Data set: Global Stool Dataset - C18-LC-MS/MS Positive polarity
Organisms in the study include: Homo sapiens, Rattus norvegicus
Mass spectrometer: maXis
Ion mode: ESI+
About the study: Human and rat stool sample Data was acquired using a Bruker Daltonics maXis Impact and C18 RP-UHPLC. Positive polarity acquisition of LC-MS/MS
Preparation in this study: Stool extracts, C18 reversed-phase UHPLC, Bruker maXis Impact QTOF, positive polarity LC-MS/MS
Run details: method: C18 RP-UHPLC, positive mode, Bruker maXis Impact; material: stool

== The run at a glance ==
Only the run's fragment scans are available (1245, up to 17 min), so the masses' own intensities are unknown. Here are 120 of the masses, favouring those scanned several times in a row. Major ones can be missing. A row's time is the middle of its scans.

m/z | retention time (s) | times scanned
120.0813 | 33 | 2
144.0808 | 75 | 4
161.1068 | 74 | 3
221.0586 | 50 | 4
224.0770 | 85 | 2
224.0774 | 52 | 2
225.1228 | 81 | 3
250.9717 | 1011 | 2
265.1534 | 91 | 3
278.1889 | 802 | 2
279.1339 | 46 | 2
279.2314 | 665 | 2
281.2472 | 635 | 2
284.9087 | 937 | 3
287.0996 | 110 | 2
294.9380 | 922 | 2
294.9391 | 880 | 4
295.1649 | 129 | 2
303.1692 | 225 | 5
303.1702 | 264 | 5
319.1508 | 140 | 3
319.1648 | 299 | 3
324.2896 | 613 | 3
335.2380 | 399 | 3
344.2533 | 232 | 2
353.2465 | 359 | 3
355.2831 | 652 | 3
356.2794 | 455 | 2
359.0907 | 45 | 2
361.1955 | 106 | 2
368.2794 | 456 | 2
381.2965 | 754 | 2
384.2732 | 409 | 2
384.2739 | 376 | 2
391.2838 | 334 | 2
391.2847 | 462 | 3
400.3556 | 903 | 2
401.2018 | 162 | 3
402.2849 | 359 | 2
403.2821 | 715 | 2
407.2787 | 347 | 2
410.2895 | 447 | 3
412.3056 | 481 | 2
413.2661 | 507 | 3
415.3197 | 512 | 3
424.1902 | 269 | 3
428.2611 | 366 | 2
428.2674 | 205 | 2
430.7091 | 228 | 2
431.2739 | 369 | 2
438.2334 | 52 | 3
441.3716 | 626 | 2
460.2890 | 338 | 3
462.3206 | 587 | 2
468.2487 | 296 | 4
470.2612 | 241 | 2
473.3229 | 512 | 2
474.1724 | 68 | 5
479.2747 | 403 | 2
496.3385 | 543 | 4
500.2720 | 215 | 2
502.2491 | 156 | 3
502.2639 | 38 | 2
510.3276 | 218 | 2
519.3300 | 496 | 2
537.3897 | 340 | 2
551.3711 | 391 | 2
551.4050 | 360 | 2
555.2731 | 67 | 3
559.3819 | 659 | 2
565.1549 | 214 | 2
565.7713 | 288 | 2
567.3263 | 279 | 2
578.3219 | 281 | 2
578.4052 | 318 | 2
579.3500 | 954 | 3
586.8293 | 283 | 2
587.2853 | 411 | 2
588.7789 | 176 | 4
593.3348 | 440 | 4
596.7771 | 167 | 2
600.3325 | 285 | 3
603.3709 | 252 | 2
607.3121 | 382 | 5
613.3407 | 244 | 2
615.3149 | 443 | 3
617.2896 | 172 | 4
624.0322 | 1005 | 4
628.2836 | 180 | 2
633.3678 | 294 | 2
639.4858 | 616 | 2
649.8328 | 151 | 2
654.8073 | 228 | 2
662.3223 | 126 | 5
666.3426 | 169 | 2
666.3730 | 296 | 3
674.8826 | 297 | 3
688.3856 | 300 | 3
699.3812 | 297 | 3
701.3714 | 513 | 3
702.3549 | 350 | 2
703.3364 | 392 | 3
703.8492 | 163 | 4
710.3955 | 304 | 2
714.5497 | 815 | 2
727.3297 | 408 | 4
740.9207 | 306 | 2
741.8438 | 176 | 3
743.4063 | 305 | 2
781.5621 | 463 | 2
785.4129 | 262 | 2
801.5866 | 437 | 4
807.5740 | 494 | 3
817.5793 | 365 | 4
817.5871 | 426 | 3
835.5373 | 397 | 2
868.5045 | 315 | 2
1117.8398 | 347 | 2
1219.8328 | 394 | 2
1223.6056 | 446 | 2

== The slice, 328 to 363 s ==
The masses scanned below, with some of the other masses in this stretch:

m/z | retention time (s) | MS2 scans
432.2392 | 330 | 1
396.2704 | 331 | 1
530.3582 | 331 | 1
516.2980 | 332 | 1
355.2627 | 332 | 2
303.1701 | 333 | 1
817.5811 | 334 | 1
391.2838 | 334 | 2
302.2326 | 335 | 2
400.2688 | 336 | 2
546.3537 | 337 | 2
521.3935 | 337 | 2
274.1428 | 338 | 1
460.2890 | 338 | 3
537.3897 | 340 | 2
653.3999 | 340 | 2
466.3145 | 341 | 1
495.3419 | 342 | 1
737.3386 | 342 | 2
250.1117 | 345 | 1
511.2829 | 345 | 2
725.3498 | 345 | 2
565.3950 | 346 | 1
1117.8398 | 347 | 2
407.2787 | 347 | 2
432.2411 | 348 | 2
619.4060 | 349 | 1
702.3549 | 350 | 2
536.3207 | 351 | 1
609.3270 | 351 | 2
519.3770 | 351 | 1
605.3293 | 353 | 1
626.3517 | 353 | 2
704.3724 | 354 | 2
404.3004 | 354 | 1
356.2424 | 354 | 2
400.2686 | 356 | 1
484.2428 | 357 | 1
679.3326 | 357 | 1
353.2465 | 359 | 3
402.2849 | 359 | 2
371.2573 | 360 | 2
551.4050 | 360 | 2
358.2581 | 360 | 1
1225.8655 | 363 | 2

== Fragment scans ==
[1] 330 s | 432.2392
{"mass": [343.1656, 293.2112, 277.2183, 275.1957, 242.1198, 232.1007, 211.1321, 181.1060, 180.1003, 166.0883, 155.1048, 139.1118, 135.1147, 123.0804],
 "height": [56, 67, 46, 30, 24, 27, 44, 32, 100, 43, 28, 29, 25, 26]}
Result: Small ions: 139.1118 C9H15O+.

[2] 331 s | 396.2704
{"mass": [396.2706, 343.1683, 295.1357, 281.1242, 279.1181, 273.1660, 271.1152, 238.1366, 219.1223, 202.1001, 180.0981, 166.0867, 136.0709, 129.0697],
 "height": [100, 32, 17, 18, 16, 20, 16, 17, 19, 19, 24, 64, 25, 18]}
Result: Small ions: 129.0697 C10H9+.

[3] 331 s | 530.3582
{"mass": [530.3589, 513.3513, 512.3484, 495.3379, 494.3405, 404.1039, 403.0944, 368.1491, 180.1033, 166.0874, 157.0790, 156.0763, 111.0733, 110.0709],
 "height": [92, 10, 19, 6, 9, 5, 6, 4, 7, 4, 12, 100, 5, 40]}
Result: Precursor loses H2O to 512.3484. [M+H]+ of C30H47N3O5; probably His-CDCA, CC(CCC(=O)NC(Cc1cnc[nH]1)C(=O)O)C1CCC2C3C(O)CC4CC(O)CCC4(C)C3CCC12C or a near isomer. Likely class: Steroids and steroid derivatives. A better scan would help confirm this.

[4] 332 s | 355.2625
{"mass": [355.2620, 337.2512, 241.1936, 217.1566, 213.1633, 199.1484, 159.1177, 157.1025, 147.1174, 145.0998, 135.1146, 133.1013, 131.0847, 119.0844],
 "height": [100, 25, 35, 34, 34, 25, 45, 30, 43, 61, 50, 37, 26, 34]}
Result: Precursor loses H2O to 337.2512. C24H35O2+; most likely C24H38O4 as [M+H-2H2O]+. No structure assigned. Likely class: Steroids and steroid derivatives.

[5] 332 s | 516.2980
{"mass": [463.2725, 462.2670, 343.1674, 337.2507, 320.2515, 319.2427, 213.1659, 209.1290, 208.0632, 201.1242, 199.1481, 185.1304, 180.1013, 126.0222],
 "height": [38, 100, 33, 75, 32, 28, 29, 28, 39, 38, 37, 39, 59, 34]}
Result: Precursor loses 3 H2O to 462.2670. C26H46NO7S+; most likely C26H45NO7S as [M+H]+. No structure assigned. Likely class: Steroids and steroid derivatives.
Ranked candidates for C26H45NO7S [M+H]+:
- CC(CCC(=O)NCCS(=O)(=O)O)C1CCC2C3(O)CCC4CC(O)CCC4(C)C3CC(O)C12C 0.07
- Taurocholic acid, CC(CCC(=O)NCCS(=O)(=O)O)C1CCC2C3C(O)CC4CC(O)CCC4(C)C3CC(O)C12C 0.06
- other 0.87

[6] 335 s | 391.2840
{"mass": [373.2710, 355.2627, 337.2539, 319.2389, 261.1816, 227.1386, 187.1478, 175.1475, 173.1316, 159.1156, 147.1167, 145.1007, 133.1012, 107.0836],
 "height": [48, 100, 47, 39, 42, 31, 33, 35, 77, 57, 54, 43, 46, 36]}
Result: Appears at about the same time as scan 4, and the two masses fit one molecule, C24H38O4, as [M+H-2H2O]+ there and [M+H]+ here. That would make the ion C24H39O4+.

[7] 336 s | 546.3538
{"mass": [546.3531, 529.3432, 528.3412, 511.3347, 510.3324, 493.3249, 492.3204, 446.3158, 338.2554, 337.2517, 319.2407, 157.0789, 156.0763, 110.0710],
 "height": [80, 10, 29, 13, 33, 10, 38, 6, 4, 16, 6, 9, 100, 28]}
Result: [M+H]+ of His-CA (C30H47N3O6); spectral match. CC(CCC(=O)NC(Cc1c[nH]cn1)C(=O)O)C1CCC2C3C(O)CC4CC(O)CCC4(C)C3CC(O)C12C

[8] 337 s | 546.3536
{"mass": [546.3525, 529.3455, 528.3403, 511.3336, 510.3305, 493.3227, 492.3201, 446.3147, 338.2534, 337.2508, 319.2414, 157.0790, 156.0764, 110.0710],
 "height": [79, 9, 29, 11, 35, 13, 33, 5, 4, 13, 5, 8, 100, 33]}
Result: Level 2: His-CA | C30H47N3O6 | [M+H]+ | C1(C(C)CCC(=O)NC(Cc2c[nH]cn2)C(=O)O)CCC2C3C(O)CC4CC(O)CCC4(C)C3CC(O)C12C

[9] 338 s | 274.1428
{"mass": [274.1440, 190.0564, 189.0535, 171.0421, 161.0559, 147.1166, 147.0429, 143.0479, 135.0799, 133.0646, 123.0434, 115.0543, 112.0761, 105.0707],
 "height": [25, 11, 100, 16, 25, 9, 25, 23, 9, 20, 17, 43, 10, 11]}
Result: Composition C16H20NO3+; not identified further.

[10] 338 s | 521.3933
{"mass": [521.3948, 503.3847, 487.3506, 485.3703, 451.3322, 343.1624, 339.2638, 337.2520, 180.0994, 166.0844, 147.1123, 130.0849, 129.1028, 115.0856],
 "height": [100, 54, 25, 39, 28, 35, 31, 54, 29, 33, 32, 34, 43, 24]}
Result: Precursor loses 2 H2O to 485.3703. [M+H]+ of C30H52N2O5; probably Lys-CDCA, CC(CCC(=O)NC(CCCCN)C(=O)O)C1CCC2C3C(O)CC4CC(O)CCC4(C)C3CCC12C or a near isomer. Likely class: Steroids and steroid derivatives.
Ranked candidates for C30H52N2O5 [M+H]+:
- Lys-CDCA, CC(CCC(=O)NC(CCCCN)C(=O)O)C1CCC2C3C(O)CC4CC(O)CCC4(C)C3CCC12C 0.26
- Lys-DCA, CC(CCC(=O)NC(CCCCN)C(=O)O)C1CCC2C3CCC4CC(O)CCC4(C)C3CC(O)C12C 0.05
- CC(CCC(=O)NCCCCC(N)C(=O)O)C1CCC2C3C(O)CC4CC(O)CCC4(C)C3CCC12C (in silico) 0.03
- other 0.66

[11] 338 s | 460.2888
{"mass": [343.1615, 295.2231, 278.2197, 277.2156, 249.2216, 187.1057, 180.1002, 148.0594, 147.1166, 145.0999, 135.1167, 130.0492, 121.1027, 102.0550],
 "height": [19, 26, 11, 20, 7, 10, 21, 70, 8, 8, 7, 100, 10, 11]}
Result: Best ion formula, uncertain: C23H42NO8+. A better scan would help confirm this.

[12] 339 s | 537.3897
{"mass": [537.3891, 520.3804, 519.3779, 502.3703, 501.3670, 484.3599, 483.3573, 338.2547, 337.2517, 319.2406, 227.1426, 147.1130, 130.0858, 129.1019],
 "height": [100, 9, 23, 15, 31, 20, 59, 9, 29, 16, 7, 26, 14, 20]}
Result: Lys-CA, C30H52N2O6, [M+H]+, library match (level 2). SMILES C1C(O)C2C(CC(O)C3(C)C(C(C)CCC(=O)NC(CCCCN)C(=O)O)CCC23)C2(C)CCC(O)CC12 Stereochemistry is not determined.

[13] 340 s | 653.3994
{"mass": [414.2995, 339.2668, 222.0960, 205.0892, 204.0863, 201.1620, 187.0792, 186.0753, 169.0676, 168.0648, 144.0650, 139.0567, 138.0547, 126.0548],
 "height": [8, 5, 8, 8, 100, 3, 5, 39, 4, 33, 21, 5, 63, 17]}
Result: [M+H]+ of C34H56N2O10; a weak lead is CC(=O)NC1C(OC2CCC3(C)C(C2)CC(O)C2C3CCC3(C)C(C(C)CCC(=O)NCC(=O)O)CCC23)OC(CO)C(O)C1O or something close to it. Likely class: Steroids and steroid derivatives.

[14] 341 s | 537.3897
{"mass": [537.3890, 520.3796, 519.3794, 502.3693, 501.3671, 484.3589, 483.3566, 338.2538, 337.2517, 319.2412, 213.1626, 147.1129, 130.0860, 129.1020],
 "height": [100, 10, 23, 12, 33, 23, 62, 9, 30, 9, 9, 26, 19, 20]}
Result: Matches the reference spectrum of Lys-CA. Formula C30H52N2O6, ion [M+H]+, structure C(=O)(O)C(CCCCN)NC(=O)CCC(C)C1CCC2C3C(O)CC4CC(O)CCC4(C)C3CC(O)C12C. A positional isomer or stereoisomer could give the same spectrum.

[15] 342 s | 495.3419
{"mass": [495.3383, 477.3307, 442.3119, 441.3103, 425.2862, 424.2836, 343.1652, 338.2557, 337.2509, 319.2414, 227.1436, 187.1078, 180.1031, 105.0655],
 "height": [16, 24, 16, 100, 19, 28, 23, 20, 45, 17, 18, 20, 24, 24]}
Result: Precursor loses H2O to 477.3307, 3 H2O to 441.3103. Best ion formula, uncertain: C27H47N2O6+.
Ranked candidates for C27H43NO6 [M+NH4]+:
- CC(CCC(=C=O)NCC(=O)O)C1CCC2C3C(O)CC4CC(O)CCC4(C)C3CC(O)C12C 0.21
- other 0.79

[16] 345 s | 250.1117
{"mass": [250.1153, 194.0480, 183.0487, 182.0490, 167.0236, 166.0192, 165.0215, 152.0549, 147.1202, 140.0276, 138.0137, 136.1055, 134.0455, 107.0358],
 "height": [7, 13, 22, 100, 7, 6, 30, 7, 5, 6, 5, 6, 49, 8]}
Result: C11H16N5S+; most likely C11H15N5S as [M+H]+. No structure assigned. Likely class: Imidazopyrimidines.
Ranked candidates for C11H15N5S [M+H]+:
- N-(3-methylbut-2-enyl)-2-methylsulfanyl-7H-purin-6-amine, CSc1nc(NCC=C(C)C)c2[nH]cnc2n1 0.34
- other 0.66

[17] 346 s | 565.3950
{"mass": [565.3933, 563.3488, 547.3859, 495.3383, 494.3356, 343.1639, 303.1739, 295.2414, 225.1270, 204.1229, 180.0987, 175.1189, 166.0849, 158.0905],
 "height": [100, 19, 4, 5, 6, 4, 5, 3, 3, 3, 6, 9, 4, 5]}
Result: Precursor loses H2O to 547.3859. Best ion formula, uncertain: C30H53N4O6+. A better scan would help confirm this.

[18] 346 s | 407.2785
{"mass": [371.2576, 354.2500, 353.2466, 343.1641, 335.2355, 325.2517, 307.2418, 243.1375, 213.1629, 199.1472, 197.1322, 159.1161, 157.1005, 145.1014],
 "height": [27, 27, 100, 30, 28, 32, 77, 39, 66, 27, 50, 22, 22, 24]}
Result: C24H38O5, seen as [M+H]+. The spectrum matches 3-alpha-7-beta-12-keto, CC(CCC(=O)O)C1CCC2C3C(O)CC4CC(O)CCC4(C)C3CC(=O)C12C (MSI level 2). Stereochemistry is not determined. Compound class: Lipids and lipid-like molecules > Steroids and steroid derivatives.

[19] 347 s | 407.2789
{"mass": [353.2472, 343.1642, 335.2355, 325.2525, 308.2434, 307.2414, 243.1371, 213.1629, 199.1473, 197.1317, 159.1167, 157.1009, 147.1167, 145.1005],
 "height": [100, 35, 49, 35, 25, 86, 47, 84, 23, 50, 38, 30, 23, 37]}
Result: Level 2: 3-alpha-7-beta-12-keto | C24H38O5 | [M+H]+ | C(CC(C)C1CCC2C3C(O)CC4CC(O)CCC4(C)C3CC(=O)C12C)C(=O)O Regioisomers cannot be ruled out by MS2. Belongs to Lipids and lipid-like molecules / Steroids and steroid derivatives.

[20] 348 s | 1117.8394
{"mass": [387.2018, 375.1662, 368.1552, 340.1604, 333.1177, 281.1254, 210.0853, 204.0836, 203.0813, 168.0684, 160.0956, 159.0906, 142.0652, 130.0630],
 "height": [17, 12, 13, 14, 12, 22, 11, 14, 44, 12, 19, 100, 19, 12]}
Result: Small ions: 142.0652 C10H8N+.

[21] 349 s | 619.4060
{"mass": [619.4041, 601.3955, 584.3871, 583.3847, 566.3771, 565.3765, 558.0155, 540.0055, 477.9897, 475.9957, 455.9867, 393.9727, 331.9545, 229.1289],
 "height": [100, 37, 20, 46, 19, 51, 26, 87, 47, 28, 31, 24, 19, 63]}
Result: Precursor loses H2O to 601.3955, 2 H2O to 583.3847, 3 H2O to 565.3765.

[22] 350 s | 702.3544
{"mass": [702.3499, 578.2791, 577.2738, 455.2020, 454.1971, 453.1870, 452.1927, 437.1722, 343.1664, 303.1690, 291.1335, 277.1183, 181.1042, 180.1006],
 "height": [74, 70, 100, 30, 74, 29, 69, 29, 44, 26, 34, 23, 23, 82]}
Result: No annotation.

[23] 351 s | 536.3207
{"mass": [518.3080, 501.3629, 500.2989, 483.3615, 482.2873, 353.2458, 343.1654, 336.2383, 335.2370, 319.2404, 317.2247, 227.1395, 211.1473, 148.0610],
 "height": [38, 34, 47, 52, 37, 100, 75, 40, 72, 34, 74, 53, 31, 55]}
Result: Precursor loses H2O to 518.3080, 2 H2O to 500.2989, 3 H2O to 482.2873. Best ion formula, uncertain: C29H46NO8+.

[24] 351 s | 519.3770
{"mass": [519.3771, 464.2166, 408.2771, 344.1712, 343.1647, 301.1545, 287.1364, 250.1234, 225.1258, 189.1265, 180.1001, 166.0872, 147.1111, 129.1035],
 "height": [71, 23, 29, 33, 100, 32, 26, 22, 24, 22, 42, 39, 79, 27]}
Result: Composition C30H51N2O5+; not identified further. A better scan would help confirm this.

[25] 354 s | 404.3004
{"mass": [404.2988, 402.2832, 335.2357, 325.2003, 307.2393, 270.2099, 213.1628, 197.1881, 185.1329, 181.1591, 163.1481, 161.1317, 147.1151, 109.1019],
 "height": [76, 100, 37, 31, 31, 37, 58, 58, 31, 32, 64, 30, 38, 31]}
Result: Small ions: 163.1481 C12H19+, 161.1317 C12H17+, 109.1019 C8H13+.

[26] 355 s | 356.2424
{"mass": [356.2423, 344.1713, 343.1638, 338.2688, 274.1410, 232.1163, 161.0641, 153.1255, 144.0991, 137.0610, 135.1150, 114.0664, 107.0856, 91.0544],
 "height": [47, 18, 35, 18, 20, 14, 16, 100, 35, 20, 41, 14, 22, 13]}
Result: Best ion formula, uncertain: C19H34NO5+. Another ion of the same compound would help confirm this. Some main peaks are unassigned, so the spectrum may be mixed.

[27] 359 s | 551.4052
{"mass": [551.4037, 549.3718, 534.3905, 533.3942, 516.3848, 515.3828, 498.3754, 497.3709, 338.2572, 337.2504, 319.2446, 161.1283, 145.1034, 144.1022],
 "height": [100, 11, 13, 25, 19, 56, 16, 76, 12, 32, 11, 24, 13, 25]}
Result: C31H55N2O6+; most likely C31H54N2O6 as [M+H]+. No structure assigned. Likely class: Steroids and steroid derivatives.

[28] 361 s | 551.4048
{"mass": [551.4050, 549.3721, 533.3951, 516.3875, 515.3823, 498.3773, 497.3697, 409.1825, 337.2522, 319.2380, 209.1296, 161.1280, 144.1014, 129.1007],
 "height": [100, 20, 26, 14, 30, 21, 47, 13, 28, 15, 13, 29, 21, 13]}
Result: Precursor loses H2O to 533.3951, 2 H2O to 515.3823, 3 H2O to 497.3697. C31H55N2O6+; most likely C31H54N2O6 as [M+H]+. No structure assigned.

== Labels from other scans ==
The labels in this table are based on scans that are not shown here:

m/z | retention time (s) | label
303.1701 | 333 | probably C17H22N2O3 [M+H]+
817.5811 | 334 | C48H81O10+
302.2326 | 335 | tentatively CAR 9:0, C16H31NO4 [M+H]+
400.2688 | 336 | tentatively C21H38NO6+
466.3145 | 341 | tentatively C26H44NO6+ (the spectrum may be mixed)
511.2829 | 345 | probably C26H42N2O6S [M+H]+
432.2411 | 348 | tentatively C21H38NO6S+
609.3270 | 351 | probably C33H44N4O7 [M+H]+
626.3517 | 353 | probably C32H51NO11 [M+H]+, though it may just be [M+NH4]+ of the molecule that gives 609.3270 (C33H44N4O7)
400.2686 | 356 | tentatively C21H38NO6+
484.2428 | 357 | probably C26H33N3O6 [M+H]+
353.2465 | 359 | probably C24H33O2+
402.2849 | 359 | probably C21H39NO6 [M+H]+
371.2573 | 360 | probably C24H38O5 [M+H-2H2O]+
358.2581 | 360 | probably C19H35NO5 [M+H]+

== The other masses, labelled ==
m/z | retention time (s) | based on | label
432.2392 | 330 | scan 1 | unknown
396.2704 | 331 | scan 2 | unknown
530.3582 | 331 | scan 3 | likely His-CDCA or an isomer, C30H47N3O5 [M+H]+
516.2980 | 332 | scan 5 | probably C26H45NO7S [M+H]+
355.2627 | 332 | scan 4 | probably C24H38O4 [M+H-2H2O]+
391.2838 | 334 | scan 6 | C24H39O4+
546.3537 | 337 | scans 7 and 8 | putatively His-CA, C30H47N3O6 [M+H]+
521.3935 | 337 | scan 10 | likely Lys-CDCA or an isomer, C30H52N2O5 [M+H]+
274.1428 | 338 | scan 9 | C16H20NO3+
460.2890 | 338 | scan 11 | tentatively C23H42NO8+
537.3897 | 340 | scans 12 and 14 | putatively Lys-CA, C30H52N2O6 [M+H]+
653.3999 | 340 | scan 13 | tentatively CC(=O)NC1C(OC2CCC3(C)C(C2)CC(O)C2C3CCC3(C)C(C(C)CCC(=O)NCC(=O)O)CCC23)OC(CO)C(O)C1O or an isomer, C34H56N2O10 [M+H]+
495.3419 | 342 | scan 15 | tentatively C27H47N2O6+
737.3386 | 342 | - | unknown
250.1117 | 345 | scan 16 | probably C11H15N5S [M+H]+
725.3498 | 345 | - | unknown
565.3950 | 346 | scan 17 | tentatively C30H53N4O6+
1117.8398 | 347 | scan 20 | unknown
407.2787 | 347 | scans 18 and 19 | putatively 3-alpha-7-beta-12-keto, C24H38O5 [M+H]+
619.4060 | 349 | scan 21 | unknown
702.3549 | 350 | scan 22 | unknown
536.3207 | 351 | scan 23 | tentatively C29H46NO8+
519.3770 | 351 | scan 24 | probably C30H51N2O5+
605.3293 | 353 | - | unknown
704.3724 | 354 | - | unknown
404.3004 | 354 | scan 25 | unknown
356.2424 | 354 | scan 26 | tentatively C19H34NO5+ (the spectrum may be mixed)
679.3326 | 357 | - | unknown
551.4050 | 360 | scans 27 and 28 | probably C31H54N2O6 [M+H]+
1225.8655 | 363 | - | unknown